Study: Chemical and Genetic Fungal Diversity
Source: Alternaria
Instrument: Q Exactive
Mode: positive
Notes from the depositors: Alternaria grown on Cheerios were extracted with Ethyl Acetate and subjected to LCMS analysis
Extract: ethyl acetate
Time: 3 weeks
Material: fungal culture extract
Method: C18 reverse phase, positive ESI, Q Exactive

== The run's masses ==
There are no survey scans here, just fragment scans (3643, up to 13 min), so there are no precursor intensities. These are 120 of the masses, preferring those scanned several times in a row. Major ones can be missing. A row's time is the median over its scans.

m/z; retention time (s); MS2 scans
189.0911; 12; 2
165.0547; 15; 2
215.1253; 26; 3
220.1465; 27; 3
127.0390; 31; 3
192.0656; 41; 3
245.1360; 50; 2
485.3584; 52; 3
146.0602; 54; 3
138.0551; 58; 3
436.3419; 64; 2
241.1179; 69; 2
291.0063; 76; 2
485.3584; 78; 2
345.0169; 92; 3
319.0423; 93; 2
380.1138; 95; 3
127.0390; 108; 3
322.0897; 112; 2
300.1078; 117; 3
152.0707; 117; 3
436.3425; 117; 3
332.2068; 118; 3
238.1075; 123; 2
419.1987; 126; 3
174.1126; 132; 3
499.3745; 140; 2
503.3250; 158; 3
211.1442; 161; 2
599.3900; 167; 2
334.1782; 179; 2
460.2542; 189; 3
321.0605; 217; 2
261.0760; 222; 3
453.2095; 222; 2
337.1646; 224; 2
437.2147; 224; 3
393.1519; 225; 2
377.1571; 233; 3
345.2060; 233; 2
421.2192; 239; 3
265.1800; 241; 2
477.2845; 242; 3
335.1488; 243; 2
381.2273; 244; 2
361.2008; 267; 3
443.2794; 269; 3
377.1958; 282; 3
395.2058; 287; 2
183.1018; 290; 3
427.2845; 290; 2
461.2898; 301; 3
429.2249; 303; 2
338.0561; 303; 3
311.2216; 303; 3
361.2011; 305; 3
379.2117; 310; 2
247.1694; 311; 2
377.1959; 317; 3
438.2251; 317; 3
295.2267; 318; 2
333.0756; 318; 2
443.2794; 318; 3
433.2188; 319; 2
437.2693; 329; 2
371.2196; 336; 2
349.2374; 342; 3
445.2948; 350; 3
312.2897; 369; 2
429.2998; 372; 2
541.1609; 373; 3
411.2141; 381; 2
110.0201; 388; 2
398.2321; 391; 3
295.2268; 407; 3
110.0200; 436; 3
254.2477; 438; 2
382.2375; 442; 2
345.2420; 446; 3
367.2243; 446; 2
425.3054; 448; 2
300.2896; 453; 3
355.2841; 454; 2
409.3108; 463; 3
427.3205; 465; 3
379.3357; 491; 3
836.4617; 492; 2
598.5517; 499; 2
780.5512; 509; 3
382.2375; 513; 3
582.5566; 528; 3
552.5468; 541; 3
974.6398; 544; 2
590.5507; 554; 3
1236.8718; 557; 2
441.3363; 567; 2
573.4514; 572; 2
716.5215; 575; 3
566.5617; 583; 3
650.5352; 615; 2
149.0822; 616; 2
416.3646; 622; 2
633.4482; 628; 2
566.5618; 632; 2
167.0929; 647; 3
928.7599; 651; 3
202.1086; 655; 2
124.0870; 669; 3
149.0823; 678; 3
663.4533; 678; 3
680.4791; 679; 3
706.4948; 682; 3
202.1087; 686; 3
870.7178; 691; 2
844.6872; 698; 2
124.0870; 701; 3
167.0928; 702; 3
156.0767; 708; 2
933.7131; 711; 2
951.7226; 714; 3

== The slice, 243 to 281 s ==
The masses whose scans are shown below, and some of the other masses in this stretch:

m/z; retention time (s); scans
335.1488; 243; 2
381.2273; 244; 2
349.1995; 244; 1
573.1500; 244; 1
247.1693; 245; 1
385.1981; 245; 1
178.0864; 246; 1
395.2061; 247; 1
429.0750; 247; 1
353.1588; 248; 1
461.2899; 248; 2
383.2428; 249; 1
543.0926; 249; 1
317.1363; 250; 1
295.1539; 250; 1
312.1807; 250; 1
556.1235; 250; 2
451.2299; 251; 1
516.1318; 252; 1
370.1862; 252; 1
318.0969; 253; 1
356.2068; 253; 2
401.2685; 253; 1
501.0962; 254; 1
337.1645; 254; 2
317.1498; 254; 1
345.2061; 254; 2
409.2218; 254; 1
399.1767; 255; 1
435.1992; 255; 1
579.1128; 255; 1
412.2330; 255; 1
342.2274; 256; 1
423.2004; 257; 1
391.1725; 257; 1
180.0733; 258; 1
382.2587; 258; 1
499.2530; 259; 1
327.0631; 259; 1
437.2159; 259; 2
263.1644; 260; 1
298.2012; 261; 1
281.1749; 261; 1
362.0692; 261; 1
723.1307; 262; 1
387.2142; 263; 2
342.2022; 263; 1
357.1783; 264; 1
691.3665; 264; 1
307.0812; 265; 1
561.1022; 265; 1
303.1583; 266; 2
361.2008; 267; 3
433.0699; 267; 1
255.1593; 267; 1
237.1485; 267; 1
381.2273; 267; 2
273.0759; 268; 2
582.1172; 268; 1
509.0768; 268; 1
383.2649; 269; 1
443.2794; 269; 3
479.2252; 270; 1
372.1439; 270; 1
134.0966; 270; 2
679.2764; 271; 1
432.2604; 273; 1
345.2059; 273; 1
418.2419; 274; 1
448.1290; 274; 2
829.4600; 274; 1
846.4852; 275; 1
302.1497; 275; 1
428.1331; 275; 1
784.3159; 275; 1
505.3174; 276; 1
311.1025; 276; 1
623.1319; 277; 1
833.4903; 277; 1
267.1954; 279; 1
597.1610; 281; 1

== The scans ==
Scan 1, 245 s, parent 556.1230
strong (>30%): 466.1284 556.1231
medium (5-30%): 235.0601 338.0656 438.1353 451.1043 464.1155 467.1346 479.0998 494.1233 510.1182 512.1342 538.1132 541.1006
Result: Likely formula C30H21NO10 ([M+H]+, ion C30H22NO10+).
Peak formulas, by exact mass: 556.1231 C30H22NO10+ (precursor) | 541.1006 C29H19NO10+• | 538.1132 C30H20NO9+ | 512.1342 C29H22NO8+ | 510.1182 C29H20NO8+ | 494.1233 C29H20NO7+ | 479.0998 C28H17NO7+• | 466.1284 C28H20NO6+ | 451.1043 C27H17NO6+• | 338.0656 C18H12NO6+ | 235.0601 C12H11O5+

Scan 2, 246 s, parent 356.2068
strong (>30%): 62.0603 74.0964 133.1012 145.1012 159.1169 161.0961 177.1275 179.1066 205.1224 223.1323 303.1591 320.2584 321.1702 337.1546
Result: The ion is C18H30NO6+.
Peak formulas, by exact mass: 321.1702 C18H25O5+ | 303.1591 C18H23O4+ | 223.1323 C13H19O3+ | 205.1224 C13H17O2+ | 179.1066 C11H15O2+ | 177.1275 C12H17O+ | 161.0961 C11H13O+ | 159.1169 C12H15+ | 145.1012 C11H13+ | 133.1012 C10H13+

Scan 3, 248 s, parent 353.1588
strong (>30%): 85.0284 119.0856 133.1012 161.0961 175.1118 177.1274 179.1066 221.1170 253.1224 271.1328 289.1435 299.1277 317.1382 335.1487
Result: The ion is C18H25O7+.
Peak formulas, by exact mass: 335.1487 C18H23O6+ | 317.1382 C18H21O5+ | 299.1277 C18H19O4+ | 289.1435 C17H21O4+ | 271.1328 C17H19O3+ | 253.1224 C17H17O2+ | 221.1170 C13H17O3+ | 179.1066 C11H15O2+ | 177.1274 C12H17O+ | 175.1118 C12H15O+ | 161.0961 C11H13O+ | 133.1012 C10H13+ | 119.0856 C9H11+ | 85.0284 C4H5O2+

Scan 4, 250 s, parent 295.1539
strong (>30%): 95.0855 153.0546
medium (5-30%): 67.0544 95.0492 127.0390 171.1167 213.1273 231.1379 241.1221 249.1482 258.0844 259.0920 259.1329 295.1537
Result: The ion is C16H23O5+.
Peak formulas, by exact mass: 295.1537 C16H23O5+ (precursor) | 259.1329 C16H19O3+ | 249.1482 C15H21O3+ | 241.1221 C16H17O2+ | 231.1379 C15H19O2+ | 213.1273 C15H17O+ | 171.1167 C13H15+ | 153.0546 C8H9O3+ | 127.0390 C6H7O3+ | 95.0855 C7H11+ | 95.0492 C6H7O+ | 67.0544 C5H7+

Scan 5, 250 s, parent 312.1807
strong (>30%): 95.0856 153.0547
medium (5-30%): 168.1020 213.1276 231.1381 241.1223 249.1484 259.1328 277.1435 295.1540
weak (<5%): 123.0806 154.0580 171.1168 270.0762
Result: Likely formula C16H22O5 ([M+NH4]+, ion C16H26NO5+).
Peak formulas, by exact mass: 295.1540 C16H23O5+ | 277.1435 C16H21O4+ | 259.1328 C16H19O3+ | 249.1484 C15H21O3+ | 241.1223 C16H17O2+ | 231.1381 C15H19O2+ | 213.1276 C15H17O+ | 168.1020 C9H14NO2+ | 153.0547 C8H9O3+ | 95.0856 C7H11+

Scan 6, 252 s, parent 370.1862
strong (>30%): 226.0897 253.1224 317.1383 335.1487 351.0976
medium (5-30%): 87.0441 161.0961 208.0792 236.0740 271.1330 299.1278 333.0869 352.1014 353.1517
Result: Likely formula C18H24O7 ([M+NH4]+, ion C18H28NO7+).

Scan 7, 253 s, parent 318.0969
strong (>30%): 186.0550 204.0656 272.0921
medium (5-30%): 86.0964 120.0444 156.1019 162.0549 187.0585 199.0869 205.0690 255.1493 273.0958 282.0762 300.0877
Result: Likely formula C16H15NO6 ([M+H]+, ion C16H16NO6+). A better scan would help confirm this.
Peak formulas, by exact mass: 300.0877 C16H14NO5+ | 282.0762 C16H12NO4+ | 272.0921 C15H14NO4+ | 204.0656 C11H10NO3+ | 186.0550 C11H8NO2+ | 162.0549 C9H8NO2+ | 120.0444 C7H6NO+

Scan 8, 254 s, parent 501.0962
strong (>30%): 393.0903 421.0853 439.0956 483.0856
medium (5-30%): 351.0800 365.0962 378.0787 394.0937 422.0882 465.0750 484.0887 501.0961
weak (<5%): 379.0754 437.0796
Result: Tentative formulas, best first: C23H21N2O9S+ 0.75. If C23H21N2O9S+: fragments: 483.0856 C23H19N2O8S+, 465.0750 C23H17N2O7S+, 439.0956 C22H19N2O6S+, 437.0796 C22H17N2O6S+, 421.0853 C22H17N2O5S+, 393.0903 C21H17N2O4S+, 379.0754 C20H15N2O4S+, 378.0787 C21H16NO4S+, 365.0962 C20H17N2O3S+, 351.0800 C19H15N2O3S+. Losses from the precursor: H2O to 483.0856, 2 H2O to 465.0750.

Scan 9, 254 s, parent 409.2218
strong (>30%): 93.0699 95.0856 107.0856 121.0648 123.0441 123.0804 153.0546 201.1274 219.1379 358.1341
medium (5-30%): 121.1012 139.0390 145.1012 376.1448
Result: Likely formula C22H32O7 ([M+H]+, ion C22H33O7+).
Peak formulas, by exact mass: 219.1379 C14H19O2+ | 201.1274 C14H17O+ | 153.0546 C8H9O3+ | 145.1012 C11H13+ | 139.0390 C7H7O3+ | 123.0804 C8H11O+ | 123.0441 C7H7O2+ | 121.0648 C8H9O+ | 107.0856 C8H11+ | 95.0856 C7H11+ | 93.0699 C7H9+

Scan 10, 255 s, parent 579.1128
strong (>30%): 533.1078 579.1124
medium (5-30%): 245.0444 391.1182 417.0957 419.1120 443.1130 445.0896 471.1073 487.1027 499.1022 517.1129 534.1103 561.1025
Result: Likely formula C29H22O13 ([M+H]+, ion C29H23O13+).
Peak formulas, by exact mass: 579.1124 C29H23O13+ (precursor) | 561.1025 C29H21O12+ | 533.1078 C28H21O11+ | 517.1129 C28H21O10+ | 499.1022 C28H19O9+ | 487.1027 C27H19O9+ | 471.1073 C27H19O8+ | 443.1130 C26H19O7+ | 419.1120 C24H19O7+ | 417.0957 C24H17O7+ | 391.1182 C23H19O6+ | 245.0444 C13H9O5+

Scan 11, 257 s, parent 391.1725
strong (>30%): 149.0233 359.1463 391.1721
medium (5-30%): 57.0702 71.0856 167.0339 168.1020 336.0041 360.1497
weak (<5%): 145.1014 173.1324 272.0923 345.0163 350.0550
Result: Likely formula C19H28O7 ([M+Na]+, ion C19H28NaO7+).
Peak formulas, by exact mass: 391.1721 C19H28NaO7+ (precursor) | 359.1463 C18H24NaO6+ | 167.0339 C8H7O4+ | 149.0233 C8H5O3+ | 71.0856 C5H11+ | 57.0702 C4H9+

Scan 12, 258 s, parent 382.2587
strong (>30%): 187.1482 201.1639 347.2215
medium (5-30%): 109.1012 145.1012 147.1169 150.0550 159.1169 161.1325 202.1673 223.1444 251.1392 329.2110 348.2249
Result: Likely formula C21H32O5 ([M+NH4]+, ion C21H36NO5+).
Peak formulas, by exact mass: 347.2215 C21H31O4+ | 329.2110 C21H29O3+ | 201.1639 C15H21+ | 187.1482 C14H19+ | 161.1325 C12H17+ | 159.1169 C12H15+ | 150.0550 C8H8NO2+ | 147.1169 C11H15+ | 145.1012 C11H13+ | 109.1012 C8H13+

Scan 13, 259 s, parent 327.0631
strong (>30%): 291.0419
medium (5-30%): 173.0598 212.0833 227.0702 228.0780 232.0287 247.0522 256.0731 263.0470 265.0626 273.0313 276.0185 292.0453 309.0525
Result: Likely formula C15H15ClO6 ([M+H]+, ion C15H16ClO6+).
Peak formulas, by exact mass: 309.0525 C15H14ClO5+ | 291.0419 C15H12ClO4+ | 273.0313 C15H10ClO3+ | 265.0626 C14H14ClO3+ | 263.0470 C14H12ClO3+ | 256.0731 C15H12O4+• | 247.0522 C14H12ClO2+ | 227.0702 C14H11O3+ | 173.0598 C11H9O2+

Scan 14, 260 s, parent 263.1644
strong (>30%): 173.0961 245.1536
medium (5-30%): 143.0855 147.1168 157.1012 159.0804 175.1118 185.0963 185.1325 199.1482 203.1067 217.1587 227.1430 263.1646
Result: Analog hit: parthenolide | C=C1C(=O)OC2C1CCC(C)=CCCC1(C)OC21 | [M+H]+ | delta +14.0157 | +CH2. Likely C16H22O3, observed as [M+H]+. The link is tentative.
Peak formulas, by exact mass: 263.1646 C16H23O3+ (precursor) | 245.1536 C16H21O2+ | 227.1430 C16H19O+ | 217.1587 C15H21O+ | 203.1067 C13H15O2+ | 199.1482 C15H19+ | 185.1325 C14H17+ | 185.0963 C13H13O+ | 175.1118 C12H15O+ | 173.0961 C12H13O+ | 157.1012 C12H13+ | 147.1168 C11H15+ | 143.0855 C11H11+

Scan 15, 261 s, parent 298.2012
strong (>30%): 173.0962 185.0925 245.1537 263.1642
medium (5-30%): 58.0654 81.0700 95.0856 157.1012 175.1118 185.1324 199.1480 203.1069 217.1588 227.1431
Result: The ion is C16H28NO4+.
Peak formulas, by exact mass: 263.1642 C16H23O3+ | 245.1537 C16H21O2+ | 227.1431 C16H19O+ | 217.1588 C15H21O+ | 203.1069 C13H15O2+ | 199.1480 C15H19+ | 185.1324 C14H17+ | 157.1012 C12H13+ | 95.0856 C7H11+ | 81.0700 C6H9+

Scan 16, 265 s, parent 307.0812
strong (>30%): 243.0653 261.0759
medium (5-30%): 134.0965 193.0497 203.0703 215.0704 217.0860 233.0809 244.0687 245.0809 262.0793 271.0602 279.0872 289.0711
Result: The ion is C15H15O7+.
Peak formulas, by exact mass: 289.0711 C15H13O6+ | 279.0872 C14H15O6+ | 271.0602 C15H11O5+ | 261.0759 C14H13O5+ | 245.0809 C14H13O4+ | 243.0653 C14H11O4+ | 233.0809 C13H13O4+ | 217.0860 C13H13O3+ | 215.0704 C13H11O3+ | 203.0703 C12H11O3+ | 193.0497 C10H9O4+

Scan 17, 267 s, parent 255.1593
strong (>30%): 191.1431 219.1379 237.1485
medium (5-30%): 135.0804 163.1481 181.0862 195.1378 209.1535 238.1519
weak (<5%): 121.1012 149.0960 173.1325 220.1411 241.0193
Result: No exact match. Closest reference: Loliolide, CC1(C)CC(O)CC2(C)OC(=O)C=C12 ([M+H]+ 197.1172), shifted by +58.0419 (+C3H6O). Formula C14H22O4, [M+H]+. The formula is firmer than the structure.
Peak formulas, by exact mass: 237.1485 C14H21O3+ | 219.1379 C14H19O2+ | 209.1535 C13H21O2+ | 195.1378 C12H19O2+ | 191.1431 C13H19O+ | 181.0862 C10H13O3+ | 149.0960 C10H13O+ | 135.0804 C9H11O+

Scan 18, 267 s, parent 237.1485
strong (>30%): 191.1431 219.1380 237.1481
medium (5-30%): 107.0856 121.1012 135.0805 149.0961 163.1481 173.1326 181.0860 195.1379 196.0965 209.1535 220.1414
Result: Comes out with scan 17, and together they fit one molecule, C14H22O4, as [M+H]+ there and [M+H-H2O]+ here. So this ion is probably C14H21O3+.
Peak formulas, by exact mass: 237.1481 C14H21O3+ (precursor) | 219.1380 C14H19O2+ | 209.1535 C13H21O2+ | 195.1379 C12H19O2+ | 191.1431 C13H19O+ | 181.0860 C10H13O3+ | 173.1326 C13H17+ | 163.1481 C12H19+ | 149.0961 C10H13O+ | 135.0805 C9H11O+ | 107.0856 C8H11+

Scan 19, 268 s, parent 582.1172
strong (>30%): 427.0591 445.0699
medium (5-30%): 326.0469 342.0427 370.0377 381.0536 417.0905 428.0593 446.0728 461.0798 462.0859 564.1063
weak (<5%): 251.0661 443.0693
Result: Ion formula probably C27H24N3O10S+.
Peak formulas, by exact mass: 564.1063 C27H22N3O9S+ | 461.0798 C24H17N2O6S+ | 445.0699 C20H17N2O8S+ | 443.0693 C24H15N2O5S+ | 428.0593 C24H14NO5S+ | 427.0591 C20H15N2O7S+ | 417.0905 C23H17N2O4S+ | 381.0536 C19H13N2O5S+ | 370.0377 C18H12NO6S+ | 342.0427 C17H12NO5S+ | 251.0661 C11H11N2O5+

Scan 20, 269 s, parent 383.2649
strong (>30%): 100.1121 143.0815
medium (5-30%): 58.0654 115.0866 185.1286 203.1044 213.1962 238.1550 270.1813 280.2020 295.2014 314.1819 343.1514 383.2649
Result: Likely formula C19H34N4O4 ([M+H]+, ion C19H35N4O4+).
Peak formulas, by exact mass: 383.2649 C19H35N4O4+ (precursor) | 295.2014 C16H27N2O3+ | 280.2020 C15H26N3O2+ | 270.1813 C13H24N3O3+ | 238.1550 C12H20N3O2+ | 213.1962 C12H25N2O+ | 185.1286 C9H17N2O2+ | 143.0815 C6H11N2O2+ | 115.0866 C5H11N2O+ | 100.1121 C6H14N+ | 58.0654 C3H8N+

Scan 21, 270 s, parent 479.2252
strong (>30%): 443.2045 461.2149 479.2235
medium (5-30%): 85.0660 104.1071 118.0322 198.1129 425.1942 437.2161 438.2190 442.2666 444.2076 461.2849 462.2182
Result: Likely formula C23H36O9 ([M+Na]+, ion C23H36NaO9+).
Peak formulas, by exact mass: 479.2235 C23H36NaO9+ (precursor) | 461.2149 C23H34NaO8+

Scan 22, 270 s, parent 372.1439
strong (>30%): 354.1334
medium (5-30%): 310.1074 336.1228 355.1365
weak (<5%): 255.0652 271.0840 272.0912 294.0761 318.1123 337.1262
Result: Likely formula C20H21NO6 ([M+H]+, ion C20H22NO6+).
Peak formulas, by exact mass: 354.1334 C20H20NO5+ | 336.1228 C20H18NO4+ | 310.1074 C18H16NO4+

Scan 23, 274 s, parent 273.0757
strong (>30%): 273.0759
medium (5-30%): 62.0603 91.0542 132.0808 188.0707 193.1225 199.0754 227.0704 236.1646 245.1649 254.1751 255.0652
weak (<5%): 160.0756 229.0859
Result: The ion is C15H13O5+. A better scan would help confirm this.

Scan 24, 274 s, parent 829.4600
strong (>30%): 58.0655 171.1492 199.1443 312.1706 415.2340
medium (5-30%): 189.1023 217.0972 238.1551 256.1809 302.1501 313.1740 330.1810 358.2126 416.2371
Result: Ion formula probably C44H61N8O8+.
Peak formulas, by exact mass: 358.2126 C20H28N3O3+ | 330.1810 C18H24N3O3+ | 312.1706 C18H22N3O2+ | 302.1501 C16H20N3O3+ | 256.1809 C16H22N3+ | 238.1551 C12H20N3O2+ | 217.0972 C12H13N2O2+ | 199.1443 C10H19N2O2+ | 189.1023 C11H13N2O+ | 171.1492 C9H19N2O+ | 58.0655 C3H8N+

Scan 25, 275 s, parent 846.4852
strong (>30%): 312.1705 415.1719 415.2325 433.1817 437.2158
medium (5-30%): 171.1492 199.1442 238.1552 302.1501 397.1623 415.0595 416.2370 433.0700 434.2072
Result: Likely Tentoxin, CC(C)CC1NC(=O)C(C)N(C)C(=O)CNC(=O)C(=Cc2ccccc2)N(C)C1=O or a close isomer (C22H30N4O4, [2M+NH4]+). Another ion of the same compound would help confirm this.
Peak formulas, by exact mass: 434.2072 C25H28N3O4+ | 415.2325 C21H35O8+ | 415.1719 C19H23N6O5+ | 397.1623 C19H21N6O4+ | 312.1705 C18H22N3O2+ | 302.1501 C16H20N3O3+ | 238.1552 C12H20N3O2+ | 199.1442 C10H19N2O2+ | 171.1492 C9H19N2O+

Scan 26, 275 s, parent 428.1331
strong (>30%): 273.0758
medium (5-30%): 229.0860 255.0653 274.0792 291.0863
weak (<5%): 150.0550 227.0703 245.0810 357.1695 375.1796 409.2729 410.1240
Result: The ion is C22H22NO8+.
Peak formulas, by exact mass: 291.0863 C15H15O6+ | 273.0758 C15H13O5+ | 255.0653 C15H11O4+ | 229.0860 C14H13O3+

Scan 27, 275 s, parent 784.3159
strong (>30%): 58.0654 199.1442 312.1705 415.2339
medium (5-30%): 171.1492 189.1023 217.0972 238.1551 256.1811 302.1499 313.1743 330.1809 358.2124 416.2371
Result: Small ions: 171.1492 C9H19N2O+, 58.0654 C3H8N+.

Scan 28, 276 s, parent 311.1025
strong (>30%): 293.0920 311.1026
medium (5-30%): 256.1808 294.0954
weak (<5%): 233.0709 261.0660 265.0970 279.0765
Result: The ion is C17H15N2O4+.
Peak formulas, by exact mass: 311.1026 C17H15N2O4+ (precursor) | 293.0920 C17H13N2O3+

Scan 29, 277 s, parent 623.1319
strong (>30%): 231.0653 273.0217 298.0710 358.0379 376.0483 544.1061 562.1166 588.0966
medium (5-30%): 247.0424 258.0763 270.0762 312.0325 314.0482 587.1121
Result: Losses from the precursor: 2 H2O to 587.1121.

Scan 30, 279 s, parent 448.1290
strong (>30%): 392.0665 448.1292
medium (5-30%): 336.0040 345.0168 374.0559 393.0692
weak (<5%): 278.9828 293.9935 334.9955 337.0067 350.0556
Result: Reads as metal adduct ion.

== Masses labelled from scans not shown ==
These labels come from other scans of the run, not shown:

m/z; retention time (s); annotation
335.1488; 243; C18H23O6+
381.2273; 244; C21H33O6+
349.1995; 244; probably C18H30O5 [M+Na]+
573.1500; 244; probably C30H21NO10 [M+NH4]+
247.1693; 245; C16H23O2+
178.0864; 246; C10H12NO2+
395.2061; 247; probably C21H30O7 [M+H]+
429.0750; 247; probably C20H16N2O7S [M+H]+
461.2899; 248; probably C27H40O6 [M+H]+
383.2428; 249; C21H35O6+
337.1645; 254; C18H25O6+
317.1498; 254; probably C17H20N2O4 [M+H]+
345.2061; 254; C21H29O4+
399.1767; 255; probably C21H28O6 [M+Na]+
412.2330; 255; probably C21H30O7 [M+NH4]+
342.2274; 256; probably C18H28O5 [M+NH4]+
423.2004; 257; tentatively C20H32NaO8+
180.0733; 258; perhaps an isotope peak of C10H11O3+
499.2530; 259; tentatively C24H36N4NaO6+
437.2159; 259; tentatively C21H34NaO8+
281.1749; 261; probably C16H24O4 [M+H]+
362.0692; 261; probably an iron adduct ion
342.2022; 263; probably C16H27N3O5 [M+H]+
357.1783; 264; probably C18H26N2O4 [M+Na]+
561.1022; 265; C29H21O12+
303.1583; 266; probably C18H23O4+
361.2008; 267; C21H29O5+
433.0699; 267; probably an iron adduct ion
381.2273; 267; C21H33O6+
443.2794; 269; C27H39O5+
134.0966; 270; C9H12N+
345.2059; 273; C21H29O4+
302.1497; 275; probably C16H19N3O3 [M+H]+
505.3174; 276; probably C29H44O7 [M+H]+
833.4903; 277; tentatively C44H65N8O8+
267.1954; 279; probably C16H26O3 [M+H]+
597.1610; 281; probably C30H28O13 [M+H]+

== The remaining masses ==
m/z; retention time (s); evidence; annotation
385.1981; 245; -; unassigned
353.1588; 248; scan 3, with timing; probably [M+H]+ of the molecule that gives 370.1862 (C18H24O7)
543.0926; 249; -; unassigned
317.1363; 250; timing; probably [M+Na]+ of the molecule that gives 312.1807 (C16H22O5)
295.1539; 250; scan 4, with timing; probably [M+H]+ of the molecule that gives 312.1807 (C16H22O5)
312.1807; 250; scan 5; probably C16H22O5 [M+NH4]+
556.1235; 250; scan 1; probably C30H21NO10 [M+H]+
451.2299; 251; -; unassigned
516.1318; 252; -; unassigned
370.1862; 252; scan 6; probably C18H24O7 [M+NH4]+
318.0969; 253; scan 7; probably C16H15NO6 [M+H]+
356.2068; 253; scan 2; C18H30NO6+
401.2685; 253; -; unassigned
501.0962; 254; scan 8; unassigned
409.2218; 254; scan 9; probably C22H32O7 [M+H]+
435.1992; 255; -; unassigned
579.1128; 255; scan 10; probably C29H22O13 [M+H]+
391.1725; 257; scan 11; probably C19H28O7 [M+Na]+
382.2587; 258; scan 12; probably C21H32O5 [M+NH4]+
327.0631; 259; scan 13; probably C15H15ClO6 [M+H]+
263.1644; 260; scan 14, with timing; probably [M+H-H2O]+ of the molecule that gives 281.1749 (C16H24O4)
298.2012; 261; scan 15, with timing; probably [M+NH4]+ of the molecule that gives 281.1749 (C16H24O4)
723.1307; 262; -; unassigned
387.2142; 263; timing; probably [M+Na]+ of the molecule that gives 382.2587 (C21H32O5)
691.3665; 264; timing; probably [2M+Na]+ of the molecule that gives 357.1783 (C18H26N2O4)
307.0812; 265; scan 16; C15H15O7+
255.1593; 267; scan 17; probably C14H22O4 [M+H]+
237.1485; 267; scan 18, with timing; probably [M+H-H2O]+ of the molecule that gives 255.1593 (C14H22O4)
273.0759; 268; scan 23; probably C15H13O5+
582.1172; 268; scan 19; tentatively C27H24N3O10S+
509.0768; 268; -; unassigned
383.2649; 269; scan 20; probably C19H34N4O4 [M+H]+
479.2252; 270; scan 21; probably C23H36O9 [M+Na]+
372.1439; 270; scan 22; probably C20H21NO6 [M+H]+
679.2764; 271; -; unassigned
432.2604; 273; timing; probably [M+NH4]+ of the molecule that gives 846.4852 (likely Tentoxin or an isomer)
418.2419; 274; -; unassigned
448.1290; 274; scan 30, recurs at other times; probably a metal adduct ion (perhaps background, or a peak's tail)
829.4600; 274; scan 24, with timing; probably [2M+H]+ of the molecule that gives 846.4852 (likely Tentoxin or an isomer)
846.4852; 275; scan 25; likely Tentoxin or an isomer, C22H30N4O4 [2M+NH4]+
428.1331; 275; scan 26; C22H22NO8+
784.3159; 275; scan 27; unassigned
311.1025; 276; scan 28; C17H15N2O4+
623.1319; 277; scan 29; unassigned

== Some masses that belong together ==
- At 250 s, 3 masses probably come from one molecule, C16H22O5: 312.1807 [M+NH4]+, 295.1539 [M+H]+ and 317.1363 [M+Na]+.
- At 252 s, 2 masses probably come from one molecule, C18H24O7: 370.1862 [M+NH4]+ and 353.1588 [M+H]+.
- At 258 s, 2 masses probably come from one molecule, C21H32O5: 382.2587 [M+NH4]+ and 387.2142 [M+Na]+.
- At 261 s, 3 masses probably come from one molecule, C16H24O4: 281.1749 [M+H]+, 298.2012 [M+NH4]+ and 263.1644 [M+H-H2O]+.
- At 264 s, 2 masses probably come from one molecule, C18H26N2O4: 357.1783 [M+Na]+ and 691.3665 [2M+Na]+.
- At 267 s, 2 masses probably come from one molecule, C14H22O4: 255.1593 [M+H]+ and 237.1485 [M+H-H2O]+.
- At 275 s, 3 masses probably come from one molecule, likely Tentoxin or an isomer (C22H30N4O4): 846.4852 [2M+NH4]+, 432.2604 [M+NH4]+ and 829.4600 [2M+H]+.